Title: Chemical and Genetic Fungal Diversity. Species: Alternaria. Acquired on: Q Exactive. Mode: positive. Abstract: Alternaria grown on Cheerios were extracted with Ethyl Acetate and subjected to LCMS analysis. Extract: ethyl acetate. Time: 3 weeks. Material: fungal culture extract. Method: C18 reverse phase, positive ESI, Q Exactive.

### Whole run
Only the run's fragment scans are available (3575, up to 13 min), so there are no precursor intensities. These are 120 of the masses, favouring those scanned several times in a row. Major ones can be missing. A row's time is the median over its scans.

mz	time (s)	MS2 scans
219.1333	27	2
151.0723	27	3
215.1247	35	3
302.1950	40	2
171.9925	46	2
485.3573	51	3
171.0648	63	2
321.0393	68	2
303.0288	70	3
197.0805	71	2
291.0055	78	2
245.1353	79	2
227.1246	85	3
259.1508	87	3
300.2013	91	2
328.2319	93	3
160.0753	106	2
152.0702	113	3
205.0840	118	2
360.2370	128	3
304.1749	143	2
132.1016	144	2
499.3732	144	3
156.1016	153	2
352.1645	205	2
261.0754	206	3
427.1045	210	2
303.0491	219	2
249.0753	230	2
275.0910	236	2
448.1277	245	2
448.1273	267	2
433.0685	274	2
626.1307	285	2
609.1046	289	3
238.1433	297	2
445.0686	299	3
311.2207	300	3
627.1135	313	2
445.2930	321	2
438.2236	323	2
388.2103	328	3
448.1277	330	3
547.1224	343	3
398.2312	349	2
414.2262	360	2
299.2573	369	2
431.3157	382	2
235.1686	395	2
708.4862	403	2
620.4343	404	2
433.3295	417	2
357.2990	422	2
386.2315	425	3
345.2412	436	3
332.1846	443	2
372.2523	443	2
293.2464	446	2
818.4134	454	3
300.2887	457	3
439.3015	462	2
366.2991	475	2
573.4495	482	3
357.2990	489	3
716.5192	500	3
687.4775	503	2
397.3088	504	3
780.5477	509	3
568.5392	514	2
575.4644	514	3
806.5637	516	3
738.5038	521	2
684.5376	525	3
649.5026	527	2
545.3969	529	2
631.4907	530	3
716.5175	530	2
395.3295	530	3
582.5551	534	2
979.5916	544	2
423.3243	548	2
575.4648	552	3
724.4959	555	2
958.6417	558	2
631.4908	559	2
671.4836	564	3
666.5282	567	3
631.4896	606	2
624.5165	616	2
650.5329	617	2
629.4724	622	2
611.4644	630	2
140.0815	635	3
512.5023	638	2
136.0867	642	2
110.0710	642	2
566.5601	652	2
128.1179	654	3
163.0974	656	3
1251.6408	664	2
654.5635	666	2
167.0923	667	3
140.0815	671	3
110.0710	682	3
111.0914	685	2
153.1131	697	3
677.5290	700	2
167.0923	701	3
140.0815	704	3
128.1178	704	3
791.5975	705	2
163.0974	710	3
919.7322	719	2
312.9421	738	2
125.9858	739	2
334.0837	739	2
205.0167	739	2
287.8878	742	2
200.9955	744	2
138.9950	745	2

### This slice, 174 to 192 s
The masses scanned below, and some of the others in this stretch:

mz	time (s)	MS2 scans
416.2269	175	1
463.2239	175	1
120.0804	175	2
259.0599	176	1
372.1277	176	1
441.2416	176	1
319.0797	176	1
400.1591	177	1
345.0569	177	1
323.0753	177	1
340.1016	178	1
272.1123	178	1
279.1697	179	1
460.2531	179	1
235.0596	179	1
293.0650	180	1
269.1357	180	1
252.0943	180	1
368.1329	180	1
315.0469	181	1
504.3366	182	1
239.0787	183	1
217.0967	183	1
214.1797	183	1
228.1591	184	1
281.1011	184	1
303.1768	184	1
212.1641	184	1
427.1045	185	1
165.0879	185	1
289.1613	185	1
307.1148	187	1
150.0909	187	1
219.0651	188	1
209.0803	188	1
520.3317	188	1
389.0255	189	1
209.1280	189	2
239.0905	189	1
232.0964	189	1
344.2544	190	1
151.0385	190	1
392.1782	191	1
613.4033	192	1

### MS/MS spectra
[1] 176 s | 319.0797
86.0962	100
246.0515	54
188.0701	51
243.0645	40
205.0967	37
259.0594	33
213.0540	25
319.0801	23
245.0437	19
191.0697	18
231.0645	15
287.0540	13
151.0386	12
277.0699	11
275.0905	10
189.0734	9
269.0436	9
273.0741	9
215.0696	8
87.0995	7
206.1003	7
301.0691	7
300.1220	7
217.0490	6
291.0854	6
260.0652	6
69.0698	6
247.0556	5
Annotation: Reads as metal adduct ion.

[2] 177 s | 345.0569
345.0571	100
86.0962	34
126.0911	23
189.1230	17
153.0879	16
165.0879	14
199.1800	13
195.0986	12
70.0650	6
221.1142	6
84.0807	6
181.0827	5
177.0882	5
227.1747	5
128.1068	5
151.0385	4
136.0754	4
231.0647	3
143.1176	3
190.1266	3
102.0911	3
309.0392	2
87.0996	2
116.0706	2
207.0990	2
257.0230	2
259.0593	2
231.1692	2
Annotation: Low-mass fragments fit 143.1176 C7H15N2O+, 136.0754 C8H10NO+, 128.1068 C7H14NO+, 126.0911 C7H12NO+, 116.0706 C5H10NO2+, 102.0911 C5H12NO+, 86.0962 C5H12N+, 84.0807 C5H10N+, 70.0650 C4H8N+.

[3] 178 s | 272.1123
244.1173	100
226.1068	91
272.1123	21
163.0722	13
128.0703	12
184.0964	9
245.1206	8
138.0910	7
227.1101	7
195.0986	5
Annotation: Ion formula probably C12H18NO6+. This scan alone may not settle the call.
Peak assignments:
- 128.0703: C6H10NO2+
- 138.0910: C8H12NO+
- 184.0964: C9H14NO3+
- 226.1068: C11H16NO4+
- 244.1173: C11H18NO5+
- 272.1123: C12H18NO6+ precursor

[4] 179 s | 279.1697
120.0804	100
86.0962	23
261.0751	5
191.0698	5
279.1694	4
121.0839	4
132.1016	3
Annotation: [M+H]+ of C15H22N2O3; a weak lead is H-Phe-Leu-OH, CC(C)CC(NC(=O)C(N)Cc1ccccc1)C(=O)O or something close to it.
Peak assignments:
- 86.0962: C5H12N+
- 120.0804: C8H10N+
- 191.0698: C11H11O3+
- 279.1694: C15H23N2O3+ precursor

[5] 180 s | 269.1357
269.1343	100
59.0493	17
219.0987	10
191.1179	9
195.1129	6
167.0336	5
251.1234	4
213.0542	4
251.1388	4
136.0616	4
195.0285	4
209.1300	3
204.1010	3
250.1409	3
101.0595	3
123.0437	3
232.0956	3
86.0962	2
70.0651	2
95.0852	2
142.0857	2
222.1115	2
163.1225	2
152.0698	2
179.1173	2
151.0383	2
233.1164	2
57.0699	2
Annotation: Low-mass fragments fit 163.1225 C10H15N2+, 136.0616 C5H6N5+, 101.0595 C5H9O2+, 95.0852 C7H11+, 86.0962 C5H12N+, 70.0651 C4H8N+, 59.0493 C3H7O+, 57.0699 C4H9+.

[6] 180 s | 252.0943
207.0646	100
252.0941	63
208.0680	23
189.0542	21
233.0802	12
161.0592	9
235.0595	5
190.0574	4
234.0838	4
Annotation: [M+H]+ of C13H14O5; best candidate, uncertain: Citrinin, CC1=C2C(=COC(C)C2C)C(=O)C(C(=O)O)=C1O. What was isolated is the M+1 isotope of that ion.

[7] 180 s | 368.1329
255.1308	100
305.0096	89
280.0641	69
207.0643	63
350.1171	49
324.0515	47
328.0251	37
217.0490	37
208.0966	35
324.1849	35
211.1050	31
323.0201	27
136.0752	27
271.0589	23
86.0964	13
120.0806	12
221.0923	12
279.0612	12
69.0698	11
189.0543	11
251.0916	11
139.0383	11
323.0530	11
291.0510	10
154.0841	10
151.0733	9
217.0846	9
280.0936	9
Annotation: Ion formula probably C17H22NO8+. This scan alone may not settle the call.

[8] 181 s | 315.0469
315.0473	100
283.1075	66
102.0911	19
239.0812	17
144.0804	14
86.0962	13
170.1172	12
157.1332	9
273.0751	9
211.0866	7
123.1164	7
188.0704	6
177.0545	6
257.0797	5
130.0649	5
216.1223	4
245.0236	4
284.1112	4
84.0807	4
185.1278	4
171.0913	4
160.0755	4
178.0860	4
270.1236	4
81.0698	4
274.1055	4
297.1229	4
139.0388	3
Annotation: Low-mass fragments fit 139.0388 C7H7O3+, 102.0911 C5H12NO+, 86.0962 C5H12N+, 84.0807 C5H10N+, 81.0698 C6H9+.

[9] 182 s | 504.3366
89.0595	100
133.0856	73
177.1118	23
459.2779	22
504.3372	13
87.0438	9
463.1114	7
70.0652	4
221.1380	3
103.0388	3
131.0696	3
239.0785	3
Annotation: [M+NH4]+ of C22H46O11; best candidate, uncertain: CCOCCOCCOCCOCCOCCOCCOCCOCCOCCOCCO. Class: Organooxygen compounds.
Ranked candidates for C22H46O11 [M+NH4]+:
- CCOCCOCCOCCOCCOCCOCCOCCOCCOCCOCCO: 0.63
- OCCOCCOCCOCCOCCCCOCCOCCOCCOCCOCCO: 0.03
- not listed: 0.34
Peak assignments:
- 87.0438: C4H7O2+
- 89.0595: C4H9O2+
- 133.0856: C6H13O3+
- 177.1118: C8H17O4+
- 459.2779: C20H43O11+
- 504.3372: C22H50NO11+ precursor

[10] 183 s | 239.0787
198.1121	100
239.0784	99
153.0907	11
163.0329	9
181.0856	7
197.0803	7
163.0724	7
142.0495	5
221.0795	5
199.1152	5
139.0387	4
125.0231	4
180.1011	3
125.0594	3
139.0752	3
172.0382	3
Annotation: Composition C12H12N2NaO2+; not identified further. This ion alone may not settle the call. Some main peaks are unassigned, so the spectrum may be mixed.

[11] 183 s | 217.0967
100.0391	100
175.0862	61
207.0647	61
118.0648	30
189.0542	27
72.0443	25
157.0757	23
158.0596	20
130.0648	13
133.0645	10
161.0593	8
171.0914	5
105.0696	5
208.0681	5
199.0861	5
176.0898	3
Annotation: [M+H]+ of C12H12N2O2, probably N-Acetyl-beta-oxotryptamine, CC(=O)NCC(=O)c1c[nH]c2ccccc12. Class: Indoles and derivatives.
Ranked candidates for C12H12N2O2 [M+H]+:
- N-Acetyl-beta-oxotryptamine, CC(=O)NCC(=O)c1c[nH]c2ccccc12: 0.70
- N-[(1S)-1-(1H-indol-3-yl)-2-oxoethyl]acetamide, CC(=O)NC(C=O)c1c[nH]c2ccccc12: 0.04
- not listed: 0.26
Peak assignments:
- 72.0443: C3H6NO+
- 100.0391: C4H6NO2+ (piece *C(=O)CNC(C)=O)
- 105.0696: C8H9+
- 118.0648: C8H8N+ (piece *c1c[nH]c2ccccc12)
- 130.0648: C9H8N+ indolylmethyl (quinolinium)
- 133.0645: C9H9O+
- 157.0757: C10H9N2+
- 158.0596: C10H8NO+ (piece *CC(=O)c1c[nH]c2ccccc12)
- 161.0593: C10H9O2+
- 171.0914: C11H11N2+
- 175.0862: C10H11N2O+
- 199.0861: C12H11N2O+

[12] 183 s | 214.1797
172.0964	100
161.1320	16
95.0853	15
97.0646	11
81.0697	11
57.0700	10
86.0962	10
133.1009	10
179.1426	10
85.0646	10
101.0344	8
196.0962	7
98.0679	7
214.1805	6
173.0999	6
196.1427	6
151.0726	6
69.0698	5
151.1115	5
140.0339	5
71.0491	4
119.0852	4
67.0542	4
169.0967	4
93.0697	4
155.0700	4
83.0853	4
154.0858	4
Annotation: Composition C12H24NO2+; not identified further.

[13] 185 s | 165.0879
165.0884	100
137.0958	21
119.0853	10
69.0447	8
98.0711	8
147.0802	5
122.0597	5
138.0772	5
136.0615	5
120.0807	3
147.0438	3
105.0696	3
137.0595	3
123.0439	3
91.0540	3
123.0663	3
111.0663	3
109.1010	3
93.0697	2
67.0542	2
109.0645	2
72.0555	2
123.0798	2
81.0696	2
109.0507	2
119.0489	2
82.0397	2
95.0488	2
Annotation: Composition C6H9N6+; not identified further. This scan alone may not settle the call.

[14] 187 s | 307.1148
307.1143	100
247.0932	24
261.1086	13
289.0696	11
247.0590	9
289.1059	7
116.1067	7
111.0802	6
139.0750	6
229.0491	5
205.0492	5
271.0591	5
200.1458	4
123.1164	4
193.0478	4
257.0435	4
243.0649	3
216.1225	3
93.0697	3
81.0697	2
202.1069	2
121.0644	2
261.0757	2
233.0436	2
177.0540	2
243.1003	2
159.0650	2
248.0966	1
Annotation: Likely formula C14H20O6 ([M+Na]+, ion C14H20NaO6+).

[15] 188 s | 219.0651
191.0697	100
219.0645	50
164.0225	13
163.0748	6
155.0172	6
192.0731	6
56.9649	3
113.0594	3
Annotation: Ion formula probably C12H11O4+. This scan alone may not settle the call.
Peak assignments:
- 163.0748: C10H11O2+
- 191.0697: C11H11O3+
- 219.0645: C12H11O4+ precursor

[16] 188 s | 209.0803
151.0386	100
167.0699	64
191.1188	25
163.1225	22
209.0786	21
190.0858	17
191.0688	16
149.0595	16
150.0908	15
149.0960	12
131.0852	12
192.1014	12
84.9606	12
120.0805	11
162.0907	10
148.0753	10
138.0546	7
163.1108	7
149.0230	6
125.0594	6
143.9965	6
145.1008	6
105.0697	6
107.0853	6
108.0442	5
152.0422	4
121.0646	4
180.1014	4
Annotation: Losses from the precursor: H2O to 191.0688, C2H2O to 167.0699, C2H4O2 to 149.0595. Ranked ion formulas (unconfirmed): C11H13O4+, score 0.84. If C11H13O4+: fragment formulas: 191.0688 C11H11O3+, 167.0699 C9H11O3+, 151.0386 C8H7O3+, 149.0595 C9H9O2+, 149.0230 C8H5O3+, 131.0852 C10H11+, 125.0594 C7H9O2+, 121.0646 C8H9O+, 107.0853 C8H11+, 105.0697 C8H9+.

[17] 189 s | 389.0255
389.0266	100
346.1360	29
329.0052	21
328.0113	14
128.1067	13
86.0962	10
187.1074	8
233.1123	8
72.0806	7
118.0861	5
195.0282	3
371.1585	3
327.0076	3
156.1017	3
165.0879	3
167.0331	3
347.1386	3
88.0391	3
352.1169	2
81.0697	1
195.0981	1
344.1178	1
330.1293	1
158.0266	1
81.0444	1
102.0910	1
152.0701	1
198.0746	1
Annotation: Losses from the precursor: C2H4O2 to 329.0052. Low-mass fragments fit 156.1017 C8H14NO2+, 128.1067 C7H14NO+, 118.0861 C5H12NO2+, 88.0391 C3H6NO2+, 86.0962 C5H12N+, 72.0806 C4H10N+.

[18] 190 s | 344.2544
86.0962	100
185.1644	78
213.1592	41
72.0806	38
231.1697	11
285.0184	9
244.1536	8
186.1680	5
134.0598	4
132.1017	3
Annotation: Likely formula C17H33N3O4 ([M+H]+, ion C17H34N3O4+). Class: Polypeptides.
Ranked candidates for C17H33N3O4 [M+H]+:
- Val-Ile-Ile, CCC(C)C(NC(=O)C(NC(=O)C(N)C(C)C)C(C)CC)C(=O)O: 0.06
- Val-Ile-Leu, CCC(C)C(NC(=O)C(N)C(C)C)C(=O)NC(CC(C)C)C(=O)O: 0.04
- Val-Leu-Ile, CCC(C)C(NC(=O)C(CC(C)C)NC(=O)C(N)C(C)C)C(=O)O: 0.03
- not listed: 0.87
Peak assignments:
- 72.0806: C4H10N+
- 86.0962: C5H12N+
- 185.1644: C10H21N2O+
- 213.1592: C11H21N2O2+
- 231.1697: C11H23N2O3+
- 244.1536: C12H22NO4+

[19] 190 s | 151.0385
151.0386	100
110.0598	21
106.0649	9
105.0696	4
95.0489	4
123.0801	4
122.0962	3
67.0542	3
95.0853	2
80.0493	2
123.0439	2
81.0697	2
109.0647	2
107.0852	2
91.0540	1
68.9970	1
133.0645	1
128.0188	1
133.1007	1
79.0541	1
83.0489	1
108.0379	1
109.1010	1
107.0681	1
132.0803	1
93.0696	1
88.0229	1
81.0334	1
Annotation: Composition C8H7O3+; not identified further. This scan alone may not settle the call.

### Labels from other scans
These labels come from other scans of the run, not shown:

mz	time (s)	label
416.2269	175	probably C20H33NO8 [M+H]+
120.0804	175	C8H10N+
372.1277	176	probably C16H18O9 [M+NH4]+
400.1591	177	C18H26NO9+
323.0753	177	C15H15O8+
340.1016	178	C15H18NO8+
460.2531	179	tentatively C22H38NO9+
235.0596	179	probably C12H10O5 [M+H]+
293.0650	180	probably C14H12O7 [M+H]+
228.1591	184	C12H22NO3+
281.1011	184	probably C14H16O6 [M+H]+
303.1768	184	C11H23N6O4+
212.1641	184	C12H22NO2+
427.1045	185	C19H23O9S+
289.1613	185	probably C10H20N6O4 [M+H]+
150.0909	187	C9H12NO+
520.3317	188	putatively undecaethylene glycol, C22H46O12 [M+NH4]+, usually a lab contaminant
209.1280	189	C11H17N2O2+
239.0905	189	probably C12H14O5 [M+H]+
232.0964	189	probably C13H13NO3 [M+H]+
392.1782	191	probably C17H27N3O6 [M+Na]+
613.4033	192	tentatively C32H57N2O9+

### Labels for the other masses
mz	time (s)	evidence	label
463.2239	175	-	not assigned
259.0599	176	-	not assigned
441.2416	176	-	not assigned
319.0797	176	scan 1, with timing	probably [M+H-2H2O]+ of the molecule that gives 372.1277 (C16H18O9)
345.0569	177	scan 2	not assigned
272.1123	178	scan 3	tentatively C12H18NO6+
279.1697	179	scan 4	tentatively H-Phe-Leu-OH or an isomer, C15H22N2O3 [M+H]+
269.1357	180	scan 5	not assigned
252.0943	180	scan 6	perhaps an isotope peak of C13H15O5+
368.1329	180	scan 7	tentatively C17H22NO8+
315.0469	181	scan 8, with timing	probably [M+Na]+ of the molecule that gives 293.0650 (C14H12O7)
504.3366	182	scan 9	tentatively CCOCCOCCOCCOCCOCCOCCOCCOCCOCCOCCO, C22H46O11 [M+NH4]+, usually a lab contaminant
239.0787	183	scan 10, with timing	probably [M+Na]+ of the molecule that gives 217.0967 (likely N-Acetyl-beta-oxotryptamine)
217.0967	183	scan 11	likely N-Acetyl-beta-oxotryptamine, C12H12N2O2 [M+H]+
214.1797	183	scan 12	probably C12H24NO2+
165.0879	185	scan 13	probably C6H9N6+
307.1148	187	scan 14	probably C14H20O6 [M+Na]+
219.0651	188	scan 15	tentatively C12H11O4+
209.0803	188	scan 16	not assigned
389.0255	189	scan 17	not assigned
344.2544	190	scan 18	probably C17H33N3O4 [M+H]+
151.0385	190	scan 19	probably C8H7O3+

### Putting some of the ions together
- At 176 s, 2 masses probably come from one molecule, C16H18O9: 372.1277 [M+NH4]+ and 319.0797 [M+H-2H2O]+.
- At 180 s, 2 masses probably come from one molecule, C14H12O7: 293.0650 [M+H]+ and 315.0469 [M+Na]+.
- At 183 s, 2 masses probably come from one molecule, likely N-Acetyl-beta-oxotryptamine (C12H12N2O2): 217.0967 [M+H]+ and 239.0787 [M+Na]+.